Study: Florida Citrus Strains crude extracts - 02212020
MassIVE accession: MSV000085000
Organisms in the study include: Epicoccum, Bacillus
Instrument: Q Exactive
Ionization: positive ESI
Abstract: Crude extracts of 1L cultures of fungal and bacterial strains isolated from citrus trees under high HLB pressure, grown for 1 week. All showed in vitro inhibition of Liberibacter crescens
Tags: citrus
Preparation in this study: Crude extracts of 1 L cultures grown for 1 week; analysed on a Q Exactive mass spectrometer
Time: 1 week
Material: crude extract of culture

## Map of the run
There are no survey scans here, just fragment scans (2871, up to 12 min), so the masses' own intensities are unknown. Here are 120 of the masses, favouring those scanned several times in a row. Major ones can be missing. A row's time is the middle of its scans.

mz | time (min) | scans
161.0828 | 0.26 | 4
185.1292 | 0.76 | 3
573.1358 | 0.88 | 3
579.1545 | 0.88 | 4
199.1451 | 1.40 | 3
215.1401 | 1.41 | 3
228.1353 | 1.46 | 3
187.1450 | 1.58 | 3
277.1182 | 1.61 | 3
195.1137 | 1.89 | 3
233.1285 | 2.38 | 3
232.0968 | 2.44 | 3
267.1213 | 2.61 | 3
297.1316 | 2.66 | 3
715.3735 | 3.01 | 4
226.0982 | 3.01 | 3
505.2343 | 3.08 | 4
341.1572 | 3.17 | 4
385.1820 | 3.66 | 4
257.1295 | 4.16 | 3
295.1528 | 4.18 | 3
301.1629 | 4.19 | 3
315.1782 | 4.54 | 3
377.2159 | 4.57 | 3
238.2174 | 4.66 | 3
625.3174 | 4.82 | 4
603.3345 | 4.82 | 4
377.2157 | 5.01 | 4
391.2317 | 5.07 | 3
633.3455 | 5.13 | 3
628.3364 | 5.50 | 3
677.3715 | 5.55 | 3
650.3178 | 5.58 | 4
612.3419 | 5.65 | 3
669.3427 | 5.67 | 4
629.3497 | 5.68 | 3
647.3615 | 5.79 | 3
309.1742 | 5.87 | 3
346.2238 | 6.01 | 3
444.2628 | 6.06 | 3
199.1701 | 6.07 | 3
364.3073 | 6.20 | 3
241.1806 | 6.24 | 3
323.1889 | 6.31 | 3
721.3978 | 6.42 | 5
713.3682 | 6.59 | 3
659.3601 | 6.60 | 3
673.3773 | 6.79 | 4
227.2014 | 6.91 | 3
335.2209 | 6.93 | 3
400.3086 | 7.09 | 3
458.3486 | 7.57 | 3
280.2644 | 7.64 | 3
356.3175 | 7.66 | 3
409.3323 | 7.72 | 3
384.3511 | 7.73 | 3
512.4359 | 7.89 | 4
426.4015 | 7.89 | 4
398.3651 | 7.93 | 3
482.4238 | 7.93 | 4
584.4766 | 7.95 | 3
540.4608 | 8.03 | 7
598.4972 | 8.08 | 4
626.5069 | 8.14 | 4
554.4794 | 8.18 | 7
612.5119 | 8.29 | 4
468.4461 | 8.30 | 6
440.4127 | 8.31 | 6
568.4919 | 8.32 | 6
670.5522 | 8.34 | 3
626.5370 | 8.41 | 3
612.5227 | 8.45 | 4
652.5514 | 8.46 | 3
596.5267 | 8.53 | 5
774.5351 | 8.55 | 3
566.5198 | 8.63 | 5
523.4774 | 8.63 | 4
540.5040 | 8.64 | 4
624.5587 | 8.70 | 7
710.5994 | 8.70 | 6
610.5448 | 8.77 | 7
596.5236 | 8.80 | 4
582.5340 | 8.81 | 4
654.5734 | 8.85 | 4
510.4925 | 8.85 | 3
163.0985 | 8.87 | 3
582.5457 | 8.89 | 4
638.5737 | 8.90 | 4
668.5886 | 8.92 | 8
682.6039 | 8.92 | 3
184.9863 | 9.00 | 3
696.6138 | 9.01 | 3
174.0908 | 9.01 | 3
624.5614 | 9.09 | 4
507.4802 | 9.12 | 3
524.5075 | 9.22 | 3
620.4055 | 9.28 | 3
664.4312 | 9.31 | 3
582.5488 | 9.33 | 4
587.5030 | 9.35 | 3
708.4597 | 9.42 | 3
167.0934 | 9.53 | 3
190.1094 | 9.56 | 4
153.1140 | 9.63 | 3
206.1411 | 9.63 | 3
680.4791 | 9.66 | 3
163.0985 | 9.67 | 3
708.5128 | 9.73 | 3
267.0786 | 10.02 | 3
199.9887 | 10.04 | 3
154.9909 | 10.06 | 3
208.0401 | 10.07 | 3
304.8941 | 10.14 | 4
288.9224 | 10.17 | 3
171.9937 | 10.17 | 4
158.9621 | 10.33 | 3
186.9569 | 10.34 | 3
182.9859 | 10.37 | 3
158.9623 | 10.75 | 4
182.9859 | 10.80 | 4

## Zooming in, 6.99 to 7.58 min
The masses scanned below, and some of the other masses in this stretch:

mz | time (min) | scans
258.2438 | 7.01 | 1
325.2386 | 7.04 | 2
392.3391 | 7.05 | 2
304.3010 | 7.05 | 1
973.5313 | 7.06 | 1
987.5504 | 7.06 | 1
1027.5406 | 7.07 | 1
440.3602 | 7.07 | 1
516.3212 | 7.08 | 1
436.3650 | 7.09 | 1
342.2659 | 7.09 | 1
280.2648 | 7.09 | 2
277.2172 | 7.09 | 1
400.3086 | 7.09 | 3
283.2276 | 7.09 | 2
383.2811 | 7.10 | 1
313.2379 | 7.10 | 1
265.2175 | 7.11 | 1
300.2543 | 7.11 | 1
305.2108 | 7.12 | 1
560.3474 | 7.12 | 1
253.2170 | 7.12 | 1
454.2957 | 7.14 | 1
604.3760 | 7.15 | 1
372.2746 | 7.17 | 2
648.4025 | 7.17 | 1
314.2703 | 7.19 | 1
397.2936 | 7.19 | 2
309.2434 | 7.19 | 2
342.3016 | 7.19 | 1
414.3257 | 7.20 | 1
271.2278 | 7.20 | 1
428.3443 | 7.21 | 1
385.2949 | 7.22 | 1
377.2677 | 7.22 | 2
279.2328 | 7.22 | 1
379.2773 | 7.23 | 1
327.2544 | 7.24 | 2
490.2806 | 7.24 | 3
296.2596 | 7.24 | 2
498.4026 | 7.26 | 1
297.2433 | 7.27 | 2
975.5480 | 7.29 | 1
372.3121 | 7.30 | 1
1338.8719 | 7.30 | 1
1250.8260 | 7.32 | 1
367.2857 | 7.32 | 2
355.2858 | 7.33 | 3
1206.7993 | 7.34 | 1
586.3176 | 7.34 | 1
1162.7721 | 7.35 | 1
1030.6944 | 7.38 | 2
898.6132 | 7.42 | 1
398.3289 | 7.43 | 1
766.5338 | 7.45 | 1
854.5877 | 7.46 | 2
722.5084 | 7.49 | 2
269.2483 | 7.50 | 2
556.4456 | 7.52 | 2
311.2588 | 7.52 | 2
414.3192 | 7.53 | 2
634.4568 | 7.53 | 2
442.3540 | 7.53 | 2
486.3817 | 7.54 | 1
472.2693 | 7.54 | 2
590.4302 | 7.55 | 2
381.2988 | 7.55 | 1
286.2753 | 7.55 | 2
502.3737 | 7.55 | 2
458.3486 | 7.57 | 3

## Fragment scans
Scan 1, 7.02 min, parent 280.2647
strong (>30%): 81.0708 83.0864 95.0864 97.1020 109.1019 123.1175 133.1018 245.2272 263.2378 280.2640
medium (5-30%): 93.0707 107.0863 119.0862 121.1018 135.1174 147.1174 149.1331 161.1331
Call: Ion formula C18H34NO+; adduct and structure open. Estimated probability 0.99.
Peaks:
- 280.2640 C18H34NO+ (precursor)
- 263.2378 C18H31O+ (NH3 lost)
- 245.2272 C18H29+ (H2O + NH3 lost)
- 149.1331 C11H17+
- 147.1174 C11H15+
- 135.1174 C10H15+
- 133.1018 C10H13+
- 123.1175 C9H15+
- 121.1018 C9H13+
- 119.0862 C9H11+
- 109.1019 C8H13+
- 107.0863 C8H11+
- 97.1020 C7H13+
- 95.0864 C7H11+
- 93.0707 C7H9+
- 83.0864 C6H11+
- 81.0708 C6H9+

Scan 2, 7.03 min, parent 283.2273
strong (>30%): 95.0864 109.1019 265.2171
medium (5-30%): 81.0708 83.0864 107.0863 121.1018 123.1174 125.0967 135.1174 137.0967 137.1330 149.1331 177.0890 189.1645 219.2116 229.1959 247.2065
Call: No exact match. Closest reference: FA 18:2;O ([M+H]+ 297.2424), shifted by -14.0157 (-CH2). Likely C17H30O3, observed as [M+H]+. Probably one CH2 fewer (demethylated form or lower homolog); the site is not known. The link is tentative.
Peaks:
- 265.2171 C17H29O2+ (H2O lost)
- 247.2065 C17H27O+ (2 H2O lost)
- 229.1959 C17H25+ (3 H2O lost)
- 219.2116 C16H27+ (CH2O2 + H2O lost)
- 149.1331 C11H17+
- 137.1330 C10H17+
- 137.0967 C9H13O+
- 135.1174 C10H15+
- 125.0967 C8H13O+
- 123.1174 C9H15+
- 121.1018 C9H13+
- 109.1019 C8H13+
- 107.0863 C8H11+
- 95.0864 C7H11+
- 83.0864 C6H11+
- 81.0708 C6H9+

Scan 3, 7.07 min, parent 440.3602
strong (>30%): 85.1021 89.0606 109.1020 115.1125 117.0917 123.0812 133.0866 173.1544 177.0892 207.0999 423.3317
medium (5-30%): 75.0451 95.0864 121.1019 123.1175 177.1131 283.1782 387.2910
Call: C22H50NO7+; most likely C22H46O7 as [M+NH4]+. No structure assigned. This scan alone may not settle the call. Estimated probability 0.92.
Peaks:
- 177.1131 C8H17O4+
- 173.1544 C10H21O2+
- 133.0866 C6H13O3+
- 123.1175 C9H15+
- 123.0812 C8H11O+
- 121.1019 C9H13+
- 117.0917 C6H13O2+
- 115.1125 C7H15O+
- 109.1020 C8H13+
- 95.0864 C7H11+
- 89.0606 C4H9O2+
- 85.1021 C6H13+
- 75.0451 C3H7O2+
Candidates for C22H46O7 [M+NH4]+, with the chance of each:
- CCCCCCCCCCOCCOCCOCCOCCOCCOCCO (41%)
- CC(C)CCCCCCCOCCOCCOCCOCCOCCOCCO (5%)
- other (54%)

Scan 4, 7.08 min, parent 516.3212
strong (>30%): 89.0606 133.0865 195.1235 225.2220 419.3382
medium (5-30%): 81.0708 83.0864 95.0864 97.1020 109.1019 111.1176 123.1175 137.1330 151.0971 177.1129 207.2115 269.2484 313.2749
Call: Low-mass fragments fit 137.1330 C10H17+, 133.0865 C6H13O3+, 123.1175 C9H15+, 111.1176 C8H15+, 109.1019 C8H13+, 97.1020 C7H13+, 95.0864 C7H11+, 89.0606 C4H9O2+, 83.0864 C6H11+, 81.0708 C6H9+. Formula: undetermined. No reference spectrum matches.

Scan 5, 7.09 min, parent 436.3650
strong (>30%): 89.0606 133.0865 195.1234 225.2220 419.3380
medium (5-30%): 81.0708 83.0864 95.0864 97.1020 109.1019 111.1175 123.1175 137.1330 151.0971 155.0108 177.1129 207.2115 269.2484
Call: Tentative composition C23H50NO6+. Estimated probability 0.81.
Peaks:
- 419.3380 C23H47O6+ (NH3 lost)
- 225.2220 C15H29O+
- 207.2115 C15H27+
- 195.1234 C8H19O5+
- 151.0971 C6H15O4+
- 137.1330 C10H17+
- 123.1175 C9H15+
- 111.1175 C8H15+
- 109.1019 C8H13+
- 97.1020 C7H13+
- 95.0864 C7H11+
- 83.0864 C6H11+
- 81.0708 C6H9+

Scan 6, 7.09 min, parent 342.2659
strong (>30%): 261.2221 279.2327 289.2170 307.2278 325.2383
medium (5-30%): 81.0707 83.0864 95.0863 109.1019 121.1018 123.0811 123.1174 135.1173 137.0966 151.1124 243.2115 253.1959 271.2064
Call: C19H36NO4+; most likely C19H32O4 as [M+NH4]+. No structure assigned. Estimated probability 0.95.
Peaks:
- 325.2383 C19H33O4+ (NH3 lost)
- 307.2278 C19H31O3+ (H2O + NH3 lost)
- 289.2170 C19H29O2+ (2 H2O + NH3 lost)
- 279.2327 C18H31O2+ (CH5NO2 lost)
- 271.2064 C19H27O+
- 261.2221 C18H29O+
- 253.1959 C19H25+
- 243.2115 C18H27+
- 151.1124 C10H15O+
- 137.0966 C9H13O+
- 135.1173 C10H15+
- 123.1174 C9H15+
- 123.0811 C8H11O+
- 121.1018 C9H13+
- 109.1019 C8H13+
- 95.0863 C7H11+
- 83.0864 C6H11+
- 81.0707 C6H9+

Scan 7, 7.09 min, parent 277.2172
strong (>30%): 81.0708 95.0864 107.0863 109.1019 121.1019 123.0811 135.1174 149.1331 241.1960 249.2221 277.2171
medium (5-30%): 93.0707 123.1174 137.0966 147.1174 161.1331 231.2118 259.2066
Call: Ion formula C18H29O2+; adduct and structure open. Estimated probability 1.00.
Peaks:
- 277.2171 C18H29O2+ (precursor)
- 259.2066 C18H27O+ (H2O lost)
- 249.2221 C17H29O+ (CO lost)
- 241.1960 C18H25+ (2 H2O lost)
- 231.2118 C17H27+ (CH2O2 lost)
- 161.1331 C12H17+
- 149.1331 C11H17+
- 147.1174 C11H15+
- 137.0966 C9H13O+
- 135.1174 C10H15+
- 123.1174 C9H15+
- 123.0811 C8H11O+
- 121.1019 C9H13+
- 109.1019 C8H13+
- 107.0863 C8H11+
- 95.0864 C7H11+
- 93.0707 C7H9+
- 81.0708 C6H9+

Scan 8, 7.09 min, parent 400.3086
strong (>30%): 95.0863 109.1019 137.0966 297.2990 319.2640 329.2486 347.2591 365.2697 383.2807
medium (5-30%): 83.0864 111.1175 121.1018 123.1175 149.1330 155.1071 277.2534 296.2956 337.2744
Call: Ion formula C22H42NO5+; adduct and structure open. Estimated probability 1.00.
Peaks:
- 383.2807 C22H39O5+ (NH3 lost)
- 365.2697 C22H37O4+ (H2O + NH3 lost)
- 347.2591 C22H35O3+ (2 H2O + NH3 lost)
- 337.2744 C21H37O3+ (CH5NO2 lost)
- 329.2486 C22H33O2+
- 319.2640 C21H35O2+
- 296.2956 C19H38NO+
- 277.2534 C19H33O+
- 155.1071 C9H15O2+
- 149.1330 C11H17+
- 137.0966 C9H13O+
- 123.1175 C9H15+
- 121.1018 C9H13+
- 111.1175 C8H15+
- 109.1019 C8H13+
- 95.0863 C7H11+
- 83.0864 C6H11+

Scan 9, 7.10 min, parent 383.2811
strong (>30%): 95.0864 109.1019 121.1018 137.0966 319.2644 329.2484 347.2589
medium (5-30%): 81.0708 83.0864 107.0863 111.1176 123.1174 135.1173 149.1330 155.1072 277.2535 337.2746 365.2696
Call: Ion formula C22H39O5+; adduct and structure open. Estimated probability 1.00.
Peaks:
- 365.2696 C22H37O4+ (H2O lost)
- 347.2589 C22H35O3+ (2 H2O lost)
- 337.2746 C21H37O3+ (CH2O2 lost)
- 329.2484 C22H33O2+ (3 H2O lost)
- 319.2644 C21H35O2+ (CH2O2 + H2O lost)
- 277.2535 C19H33O+
- 155.1072 C9H15O2+
- 149.1330 C11H17+
- 137.0966 C9H13O+
- 135.1173 C10H15+
- 123.1174 C9H15+
- 121.1018 C9H13+
- 111.1176 C8H15+
- 109.1019 C8H13+
- 107.0863 C8H11+
- 95.0864 C7H11+
- 83.0864 C6H11+
- 81.0708 C6H9+

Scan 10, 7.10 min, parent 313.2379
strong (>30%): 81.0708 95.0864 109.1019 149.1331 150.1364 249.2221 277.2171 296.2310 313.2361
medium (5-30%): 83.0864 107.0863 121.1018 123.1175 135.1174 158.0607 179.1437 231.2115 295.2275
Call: Neutral losses: H2O to 295.2275, 2 H2O to 277.2171, CH2O2 + H2O to 249.2221. Low-mass fragments fit 149.1331 C11H17+, 135.1174 C10H15+, 123.1175 C9H15+, 121.1018 C9H13+, 109.1019 C8H13+, 107.0863 C8H11+, 95.0864 C7H11+, 83.0864 C6H11+, 81.0708 C6H9+. Formula: undetermined. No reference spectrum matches.

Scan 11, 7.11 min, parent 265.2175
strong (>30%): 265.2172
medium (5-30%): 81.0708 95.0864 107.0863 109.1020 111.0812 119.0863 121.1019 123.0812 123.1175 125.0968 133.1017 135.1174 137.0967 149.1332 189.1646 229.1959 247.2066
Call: Elutes with scan 2, and together they fit one molecule, C17H30O3, as [M+H]+ there and [M+H-H2O]+ here. The ion is then C17H29O2+.
Peaks:
- 265.2172 C17H29O2+ (precursor)
- 247.2066 C17H27O+ (H2O lost)
- 229.1959 C17H25+ (2 H2O lost)
- 189.1646 C14H21+ (C3H8O2 lost)
- 149.1332 C11H17+
- 137.0967 C9H13O+
- 135.1174 C10H15+
- 133.1017 C10H13+
- 125.0968 C8H13O+
- 123.1175 C9H15+
- 123.0812 C8H11O+
- 121.1019 C9H13+
- 119.0863 C9H11+
- 111.0812 C7H11O+
- 109.1020 C8H13+
- 107.0863 C8H11+
- 95.0864 C7H11+
- 81.0708 C6H9+

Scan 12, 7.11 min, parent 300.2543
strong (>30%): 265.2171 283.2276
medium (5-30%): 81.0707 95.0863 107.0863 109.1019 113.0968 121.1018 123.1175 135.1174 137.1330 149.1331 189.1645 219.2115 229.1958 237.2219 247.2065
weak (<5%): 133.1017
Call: Appears at about the same time as scan 2, and the two masses fit one molecule, C17H30O3, as [M+H]+ there and [M+NH4]+ here. The ion is then C17H34NO3+.
Peaks:
- 283.2276 C17H31O3+ (NH3 lost)
- 265.2171 C17H29O2+ (H2O + NH3 lost)
- 247.2065 C17H27O+ (2 H2O + NH3 lost)
- 237.2219 C16H29O+ (CH5NO2 lost)
- 229.1958 C17H25+
- 219.2115 C16H27+
- 189.1645 C14H21+
- 149.1331 C11H17+
- 137.1330 C10H17+
- 135.1174 C10H15+
- 133.1017 C10H13+
- 123.1175 C9H15+
- 121.1018 C9H13+
- 113.0968 C7H13O+
- 109.1019 C8H13+
- 107.0863 C8H11+
- 95.0863 C7H11+
- 81.0707 C6H9+

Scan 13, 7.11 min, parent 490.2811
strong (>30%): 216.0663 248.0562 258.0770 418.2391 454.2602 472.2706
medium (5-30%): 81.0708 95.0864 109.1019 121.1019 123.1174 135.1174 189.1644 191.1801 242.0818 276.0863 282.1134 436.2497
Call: Ion formula C27H40NO7+; adduct and structure open. Estimated probability 0.99.
Peaks:
- 472.2706 C27H38NO6+ (H2O lost)
- 454.2602 C27H36NO5+ (2 H2O lost)
- 436.2497 C27H34NO4+ (3 H2O lost)
- 418.2391 C27H32NO3+
- 258.0770 C14H12NO4+
- 248.0562 C12H10NO5+
- 242.0818 C14H12NO3+
- 216.0663 C12H10NO3+
- 191.1801 C14H23+
- 189.1644 C14H21+
- 135.1174 C10H15+
- 123.1174 C9H15+
- 121.1019 C9H13+
- 109.1019 C8H13+
- 95.0864 C7H11+
- 81.0708 C6H9+

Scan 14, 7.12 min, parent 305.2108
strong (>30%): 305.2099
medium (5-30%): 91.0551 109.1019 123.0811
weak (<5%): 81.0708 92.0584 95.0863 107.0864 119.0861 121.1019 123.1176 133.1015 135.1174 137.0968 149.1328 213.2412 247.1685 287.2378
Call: C17H30NaO3+; most likely C17H30O3 as [M+Na]+. No structure assigned. This ion alone may not settle the call. Estimated probability 0.91.
Peaks:
- 305.2099 C17H30NaO3+ (precursor)
- 247.1685 C14H24NaO2+ (C3H6O lost)
- 149.1328 C11H17+
- 137.0968 C9H13O+
- 135.1174 C10H15+
- 133.1015 C10H13+
- 123.1176 C9H15+
- 123.0811 C8H11O+
- 121.1019 C9H13+
- 119.0861 C9H11+
- 109.1019 C8H13+
- 107.0864 C8H11+
- 95.0863 C7H11+
- 91.0551 C7H7+
- 81.0708 C6H9+

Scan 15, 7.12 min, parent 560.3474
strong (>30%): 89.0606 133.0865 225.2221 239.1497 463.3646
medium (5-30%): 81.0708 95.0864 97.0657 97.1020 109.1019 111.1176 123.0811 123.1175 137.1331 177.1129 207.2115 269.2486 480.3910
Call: Low-mass fragments fit 137.1331 C10H17+, 133.0865 C6H13O3+, 123.1175 C9H15+, 123.0811 C8H11O+, 111.1176 C8H15+, 109.1019 C8H13+, 97.1020 C7H13+, 97.0657 C6H9O+, 95.0864 C7H11+, 89.0606 C4H9O2+, 81.0708 C6H9+. Tentative formulas, best first: C27H51N3O7P+ 0.11. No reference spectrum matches.

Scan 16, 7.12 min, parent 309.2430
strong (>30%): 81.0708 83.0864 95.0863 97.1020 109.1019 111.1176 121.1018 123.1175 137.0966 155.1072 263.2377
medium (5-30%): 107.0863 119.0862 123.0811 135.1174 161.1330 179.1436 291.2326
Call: Ion formula C19H33O3+; adduct and structure open. Estimated probability 1.00.
Peaks:
- 291.2326 C19H31O2+ (H2O lost)
- 263.2377 C18H31O+ (CH2O2 lost)
- 179.1436 C12H19O+
- 161.1330 C12H17+
- 155.1072 C9H15O2+
- 137.0966 C9H13O+
- 135.1174 C10H15+
- 123.1175 C9H15+
- 123.0811 C8H11O+
- 121.1018 C9H13+
- 119.0862 C9H11+
- 111.1176 C8H15+
- 109.1019 C8H13+
- 107.0863 C8H11+
- 97.1020 C7H13+
- 95.0863 C7H11+
- 83.0864 C6H11+
- 81.0708 C6H9+

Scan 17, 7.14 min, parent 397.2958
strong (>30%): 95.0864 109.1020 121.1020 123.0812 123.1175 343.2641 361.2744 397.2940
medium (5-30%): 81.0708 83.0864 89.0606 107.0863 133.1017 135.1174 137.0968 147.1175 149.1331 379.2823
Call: C21H42NaO5+; most likely C21H42O5 as [M+Na]+. No structure assigned. This ion alone may not settle the call. Estimated probability 0.78.
Peaks:
- 397.2940 C21H42NaO5+ (precursor)
- 379.2823 C21H40NaO4+ (H2O lost)
- 149.1331 C11H17+
- 147.1175 C11H15+
- 137.0968 C9H13O+
- 135.1174 C10H15+
- 133.1017 C10H13+
- 123.1175 C9H15+
- 123.0812 C8H11O+
- 121.1020 C9H13+
- 109.1020 C8H13+
- 107.0863 C8H11+
- 95.0864 C7H11+
- 83.0864 C6H11+
- 81.0708 C6H9+

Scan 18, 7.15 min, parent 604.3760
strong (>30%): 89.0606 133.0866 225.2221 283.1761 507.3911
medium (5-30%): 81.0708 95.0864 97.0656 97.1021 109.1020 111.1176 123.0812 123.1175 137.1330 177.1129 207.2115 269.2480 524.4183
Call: Neutral losses: SO3 to 524.4183. Low-mass fragments fit 137.1330 C10H17+, 133.0866 C6H13O3+, 123.1175 C9H15+, 123.0812 C8H11O+, 111.1176 C8H15+, 109.1020 C8H13+, 97.1021 C7H13+, 97.0656 C6H9O+, 95.0864 C7H11+, 89.0606 C4H9O2+, 81.0708 C6H9+. Formula: undetermined. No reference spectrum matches.

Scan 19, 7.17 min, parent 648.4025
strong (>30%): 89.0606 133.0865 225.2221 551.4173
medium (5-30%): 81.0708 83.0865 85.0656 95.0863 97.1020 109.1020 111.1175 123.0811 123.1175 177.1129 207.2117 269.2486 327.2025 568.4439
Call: Low-mass fragments fit 133.0865 C6H13O3+, 123.1175 C9H15+, 123.0811 C8H11O+, 111.1175 C8H15+, 109.1020 C8H13+, 97.1020 C7H13+, 95.0863 C7H11+, 89.0606 C4H9O2+, 85.0656 C5H9O+, 83.0865 C6H11+, 81.0708 C6H9+. Formula: undetermined. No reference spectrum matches.

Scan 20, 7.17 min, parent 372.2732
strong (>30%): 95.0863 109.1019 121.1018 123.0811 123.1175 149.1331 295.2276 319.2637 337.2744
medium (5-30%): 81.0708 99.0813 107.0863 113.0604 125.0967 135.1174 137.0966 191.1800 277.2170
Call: Low-mass fragments fit 149.1331 C11H17+, 137.0966 C9H13O+, 135.1174 C10H15+, 125.0967 C8H13O+, 123.1175 C9H15+, 123.0811 C8H11O+, 121.1018 C9H13+, 113.0604 C6H9O2+, 109.1019 C8H13+, 107.0863 C8H11+, 99.0813 C6H11O+, 95.0863 C7H11+, 81.0708 C6H9+. Tentative formulas, best first: C18H39NNaO5+ 0.08. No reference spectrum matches.

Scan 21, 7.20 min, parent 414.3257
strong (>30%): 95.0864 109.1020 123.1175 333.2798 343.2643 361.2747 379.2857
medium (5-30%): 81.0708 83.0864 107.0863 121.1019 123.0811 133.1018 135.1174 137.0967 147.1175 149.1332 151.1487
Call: Low-mass fragments fit 151.1487 C11H19+, 149.1332 C11H17+, 147.1175 C11H15+, 137.0967 C9H13O+, 135.1174 C10H15+, 133.1018 C10H13+, 123.1175 C9H15+, 123.0811 C8H11O+, 121.1019 C9H13+, 109.1020 C8H13+, 107.0863 C8H11+, 95.0864 C7H11+, 83.0864 C6H11+, 81.0708 C6H9+. Formula: undetermined. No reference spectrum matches.

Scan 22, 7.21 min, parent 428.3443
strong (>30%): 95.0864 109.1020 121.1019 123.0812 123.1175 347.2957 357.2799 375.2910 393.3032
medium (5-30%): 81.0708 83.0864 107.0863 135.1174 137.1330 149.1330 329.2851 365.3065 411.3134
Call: Low-mass fragments fit 149.1330 C11H17+, 137.1330 C10H17+, 135.1174 C10H15+, 123.1175 C9H15+, 123.0812 C8H11O+, 121.1019 C9H13+, 109.1020 C8H13+, 107.0863 C8H11+, 95.0864 C7H11+, 83.0864 C6H11+, 81.0708 C6H9+. Formula: undetermined. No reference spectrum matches.

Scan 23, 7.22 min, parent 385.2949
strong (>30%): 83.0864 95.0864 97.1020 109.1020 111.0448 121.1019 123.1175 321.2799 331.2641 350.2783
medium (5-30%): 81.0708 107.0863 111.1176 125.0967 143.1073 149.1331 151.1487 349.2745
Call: C22H41O5+; most likely C22H40O5 as [M+H]+. No structure assigned. Estimated probability 0.86.
Peaks:
- 349.2745 C22H37O3+ (2 H2O lost)
- 331.2641 C22H35O2+ (3 H2O lost)
- 321.2799 C21H37O2+ (CH2O2 + H2O lost)
- 151.1487 C11H19+
- 149.1331 C11H17+
- 143.1073 C8H15O2+
- 125.0967 C8H13O+
- 123.1175 C9H15+
- 121.1019 C9H13+
- 111.1176 C8H15+
- 111.0448 C6H7O2+
- 109.1020 C8H13+
- 107.0863 C8H11+
- 97.1020 C7H13+
- 95.0864 C7H11+
- 83.0864 C6H11+
- 81.0708 C6H9+

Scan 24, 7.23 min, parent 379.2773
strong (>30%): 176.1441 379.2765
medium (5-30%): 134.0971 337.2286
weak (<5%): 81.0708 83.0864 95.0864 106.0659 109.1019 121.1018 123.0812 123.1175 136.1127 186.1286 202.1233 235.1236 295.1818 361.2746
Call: Low-mass fragments fit 134.0971 C9H12N+, 123.0812 C8H11O+, 109.1019 C8H13+, 95.0864 C7H11+. Tentative formulas, best first: C25H35N2O+ 0.16. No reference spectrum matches.

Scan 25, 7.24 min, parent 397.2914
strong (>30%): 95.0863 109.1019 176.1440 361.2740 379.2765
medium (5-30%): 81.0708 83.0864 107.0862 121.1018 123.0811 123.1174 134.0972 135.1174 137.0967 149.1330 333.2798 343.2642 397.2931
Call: Low-mass fragments fit 149.1330 C11H17+, 137.0967 C9H13O+, 135.1174 C10H15+, 134.0972 C9H12N+, 123.1174 C9H15+, 123.0811 C8H11O+, 121.1018 C9H13+, 109.1019 C8H13+, 107.0862 C8H11+, 95.0863 C7H11+, 83.0864 C6H11+, 81.0708 C6H9+. Formula: undetermined. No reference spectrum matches.

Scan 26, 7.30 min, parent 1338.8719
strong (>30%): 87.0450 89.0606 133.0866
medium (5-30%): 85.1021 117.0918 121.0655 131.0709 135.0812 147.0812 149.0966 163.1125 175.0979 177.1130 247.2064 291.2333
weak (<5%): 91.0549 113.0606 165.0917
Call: Low-mass fragments fit 163.1125 C11H15O+, 149.0966 C10H13O+, 135.0812 C9H11O+, 133.0866 C6H13O3+, 131.0709 C6H11O3+, 121.0655 C8H9O+, 117.0918 C6H13O2+, 89.0606 C4H9O2+, 87.0450 C4H7O2+, 85.1021 C6H13+. Formula: undetermined. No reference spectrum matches.

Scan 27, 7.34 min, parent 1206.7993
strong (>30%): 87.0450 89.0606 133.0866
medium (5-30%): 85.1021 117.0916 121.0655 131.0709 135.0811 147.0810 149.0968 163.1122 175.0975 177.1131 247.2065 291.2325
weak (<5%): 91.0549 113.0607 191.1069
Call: [M+NH4]+ of C59H112O23; best candidate, uncertain: CCCCCCCCCc1ccc(OCCOCCOCCOCCOCCOCCOCCOCCOCCOCCOCCOCCOCCOCCOCCOCCOCCOCCOCCOCCOCCOCCO)cc1. Estimated probability 0.70.
Peaks:
- 291.2325 C19H31O2+
- 247.2065 C17H27O+
- 177.1131 C8H17O4+
- 175.0975 C8H15O4+
- 163.1122 C11H15O+
- 149.0968 C10H13O+
- 147.0810 C10H11O+
- 135.0811 C9H11O+
- 133.0866 C6H13O3+
- 131.0709 C6H11O3+
- 121.0655 C8H9O+
- 117.0916 C6H13O2+
- 89.0606 C4H9O2+
- 87.0450 C4H7O2+
- 85.1021 C6H13+
Candidates for C59H112O23 [M+NH4]+, with the chance of each:
- CCCCCCCCCc1ccc(OCCOCCOCCOCCOCCOCCOCCOCCOCCOCCOCCOCCOCCOCCOCCOCCOCCOCCOCCOCCOCCOCCO)cc1 (70%)
- other (30%)

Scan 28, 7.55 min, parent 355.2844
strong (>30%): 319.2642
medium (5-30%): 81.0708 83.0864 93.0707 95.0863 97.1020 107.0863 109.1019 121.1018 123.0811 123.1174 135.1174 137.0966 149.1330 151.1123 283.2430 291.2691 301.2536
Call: Ion formula C21H39O4+; adduct and structure open. Estimated probability 1.00.
Peaks:
- 319.2642 C21H35O2+ (2 H2O lost)
- 301.2536 C21H33O+ (3 H2O lost)
- 291.2691 C20H35O+ (CH2O2 + H2O lost)
- 283.2430 C21H31+
- 151.1123 C10H15O+
- 149.1330 C11H17+
- 137.0966 C9H13O+
- 135.1174 C10H15+
- 123.1174 C9H15+
- 123.0811 C8H11O+
- 121.1018 C9H13+
- 109.1019 C8H13+
- 107.0863 C8H11+
- 97.1020 C7H13+
- 95.0863 C7H11+
- 93.0707 C7H9+
- 83.0864 C6H11+
- 81.0708 C6H9+
Candidates for C21H40O5 [M+H-H2O]+, with the chance of each:
- 11-hydroxyhenicosanedioic acid, O=C(O)CCCCCCCCCC(O)CCCCCCCCCC(=O)O (11%)
- other (89%)

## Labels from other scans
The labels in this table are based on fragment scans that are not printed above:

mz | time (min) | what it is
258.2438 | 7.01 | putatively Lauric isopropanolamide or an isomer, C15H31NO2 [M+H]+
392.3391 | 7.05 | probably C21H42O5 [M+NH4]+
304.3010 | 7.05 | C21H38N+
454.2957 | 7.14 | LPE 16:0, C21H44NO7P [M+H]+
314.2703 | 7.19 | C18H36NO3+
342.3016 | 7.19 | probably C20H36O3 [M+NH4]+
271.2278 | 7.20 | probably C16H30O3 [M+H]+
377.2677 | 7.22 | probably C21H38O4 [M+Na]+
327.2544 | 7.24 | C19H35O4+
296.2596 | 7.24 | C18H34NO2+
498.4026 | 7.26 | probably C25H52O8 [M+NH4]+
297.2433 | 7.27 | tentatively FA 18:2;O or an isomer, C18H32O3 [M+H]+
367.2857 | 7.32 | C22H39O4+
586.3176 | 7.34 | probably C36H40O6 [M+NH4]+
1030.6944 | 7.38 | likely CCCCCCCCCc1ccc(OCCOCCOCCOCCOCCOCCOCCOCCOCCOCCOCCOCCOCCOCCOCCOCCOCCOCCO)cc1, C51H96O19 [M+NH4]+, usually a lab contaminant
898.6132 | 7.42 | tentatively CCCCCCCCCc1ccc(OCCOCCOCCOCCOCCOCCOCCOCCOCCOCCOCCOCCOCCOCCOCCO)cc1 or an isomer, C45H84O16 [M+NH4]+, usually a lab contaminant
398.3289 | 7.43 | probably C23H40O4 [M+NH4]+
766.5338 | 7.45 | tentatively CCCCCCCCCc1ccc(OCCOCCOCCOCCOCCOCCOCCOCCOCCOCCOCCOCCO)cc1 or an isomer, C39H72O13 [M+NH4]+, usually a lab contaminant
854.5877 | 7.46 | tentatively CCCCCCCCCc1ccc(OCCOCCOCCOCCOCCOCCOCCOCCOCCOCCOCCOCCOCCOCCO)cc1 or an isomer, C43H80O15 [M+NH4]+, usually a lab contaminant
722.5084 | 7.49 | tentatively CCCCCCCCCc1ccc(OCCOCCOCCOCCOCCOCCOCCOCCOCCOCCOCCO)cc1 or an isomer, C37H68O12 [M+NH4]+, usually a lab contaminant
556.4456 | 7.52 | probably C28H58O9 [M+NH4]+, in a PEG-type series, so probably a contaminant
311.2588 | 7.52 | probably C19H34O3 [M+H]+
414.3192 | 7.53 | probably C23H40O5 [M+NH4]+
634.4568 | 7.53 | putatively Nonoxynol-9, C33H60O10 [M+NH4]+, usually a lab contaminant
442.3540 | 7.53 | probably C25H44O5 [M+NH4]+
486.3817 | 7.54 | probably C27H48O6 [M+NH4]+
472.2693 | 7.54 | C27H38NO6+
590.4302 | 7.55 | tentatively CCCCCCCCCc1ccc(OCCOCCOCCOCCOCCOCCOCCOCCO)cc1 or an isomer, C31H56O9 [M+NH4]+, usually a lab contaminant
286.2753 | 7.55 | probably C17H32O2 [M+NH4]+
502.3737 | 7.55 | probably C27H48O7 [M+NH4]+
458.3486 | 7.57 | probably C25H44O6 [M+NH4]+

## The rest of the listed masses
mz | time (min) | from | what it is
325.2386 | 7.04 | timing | probably [M+H]+ of the molecule that gives 342.2659 (C19H32O4)
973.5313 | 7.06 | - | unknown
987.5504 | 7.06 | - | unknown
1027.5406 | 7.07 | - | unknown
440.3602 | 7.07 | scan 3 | probably C22H46O7 [M+NH4]+
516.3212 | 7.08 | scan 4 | unknown
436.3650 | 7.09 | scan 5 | tentatively C23H50NO6+
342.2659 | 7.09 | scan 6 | probably C19H32O4 [M+NH4]+
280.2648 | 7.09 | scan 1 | C18H34NO+
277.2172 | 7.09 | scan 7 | C18H29O2+
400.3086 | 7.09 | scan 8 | C22H42NO5+
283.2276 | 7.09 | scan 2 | probably C17H30O3 [M+H]+
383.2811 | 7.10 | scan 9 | C22H39O5+
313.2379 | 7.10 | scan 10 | unknown
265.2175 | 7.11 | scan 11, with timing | probably [M+H-H2O]+ of the molecule that gives 283.2276 (C17H30O3)
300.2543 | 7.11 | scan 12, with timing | probably [M+NH4]+ of the molecule that gives 283.2276 (C17H30O3)
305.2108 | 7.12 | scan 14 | probably C17H30O3 [M+Na]+
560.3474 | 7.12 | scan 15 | unknown
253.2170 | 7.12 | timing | probably [M+H-H2O]+ of the molecule that gives 271.2278 (C16H30O3)
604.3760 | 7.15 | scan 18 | unknown
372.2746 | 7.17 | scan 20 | unknown
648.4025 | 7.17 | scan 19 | unknown
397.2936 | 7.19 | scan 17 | probably C21H42O5 [M+Na]+
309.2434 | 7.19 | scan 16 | C19H33O3+
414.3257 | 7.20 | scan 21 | unknown
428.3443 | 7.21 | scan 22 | unknown
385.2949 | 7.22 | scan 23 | probably C22H40O5 [M+H]+
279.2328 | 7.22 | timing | probably [M+H-H2O]+ of the molecule that gives 297.2433 (tentatively FA 18:2;O or an isomer)
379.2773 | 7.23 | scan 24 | unknown
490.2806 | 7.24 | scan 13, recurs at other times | C27H40NO7+ (perhaps background, or a peak's tail)
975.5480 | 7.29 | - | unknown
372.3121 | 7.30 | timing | probably [M+NH4]+ of the molecule that gives 377.2677 (C21H38O4)
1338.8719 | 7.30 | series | probably an ethoxylated polymer, one of a series with steps of C2H4O
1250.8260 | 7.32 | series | probably an ethoxylated polymer, one of a series with steps of C2H4O
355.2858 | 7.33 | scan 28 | C21H39O4+
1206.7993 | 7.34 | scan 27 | tentatively CCCCCCCCCc1ccc(OCCOCCOCCOCCOCCOCCOCCOCCOCCOCCOCCOCCOCCOCCOCCOCCOCCOCCOCCOCCOCCOCCO)cc1, C59H112O23 [M+NH4]+, usually a lab contaminant
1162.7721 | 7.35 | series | probably an ethoxylated polymer, one of a series with steps of C2H4O
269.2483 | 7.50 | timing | probably [M+H]+ of the molecule that gives 286.2753 (C17H32O2)
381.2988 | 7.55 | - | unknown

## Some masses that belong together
- At 7.09 min, 2 masses probably come from one molecule, C19H32O4: 342.2659 [M+NH4]+ and 325.2386 [M+H]+.
- At 7.09 min, 3 masses probably come from one molecule, C17H30O3: 283.2276 [M+H]+, 300.2543 [M+NH4]+ and 265.2175 [M+H-H2O]+.
- At 7.20 min, 2 masses probably come from one molecule, C16H30O3: 271.2278 [M+H]+ and 253.2170 [M+H-H2O]+.
- At 7.22 min, 2 masses probably come from one molecule, C21H38O4: 377.2677 [M+Na]+ and 372.3121 [M+NH4]+.
- At 7.27 min, 2 masses probably come from one molecule, tentatively FA 18:2;O or an isomer (C18H32O3): 297.2433 [M+H]+ and 279.2328 [M+H-H2O]+.
- At 7.55 min, 2 masses probably come from one molecule, C17H32O2: 286.2753 [M+NH4]+ and 269.2483 [M+H]+.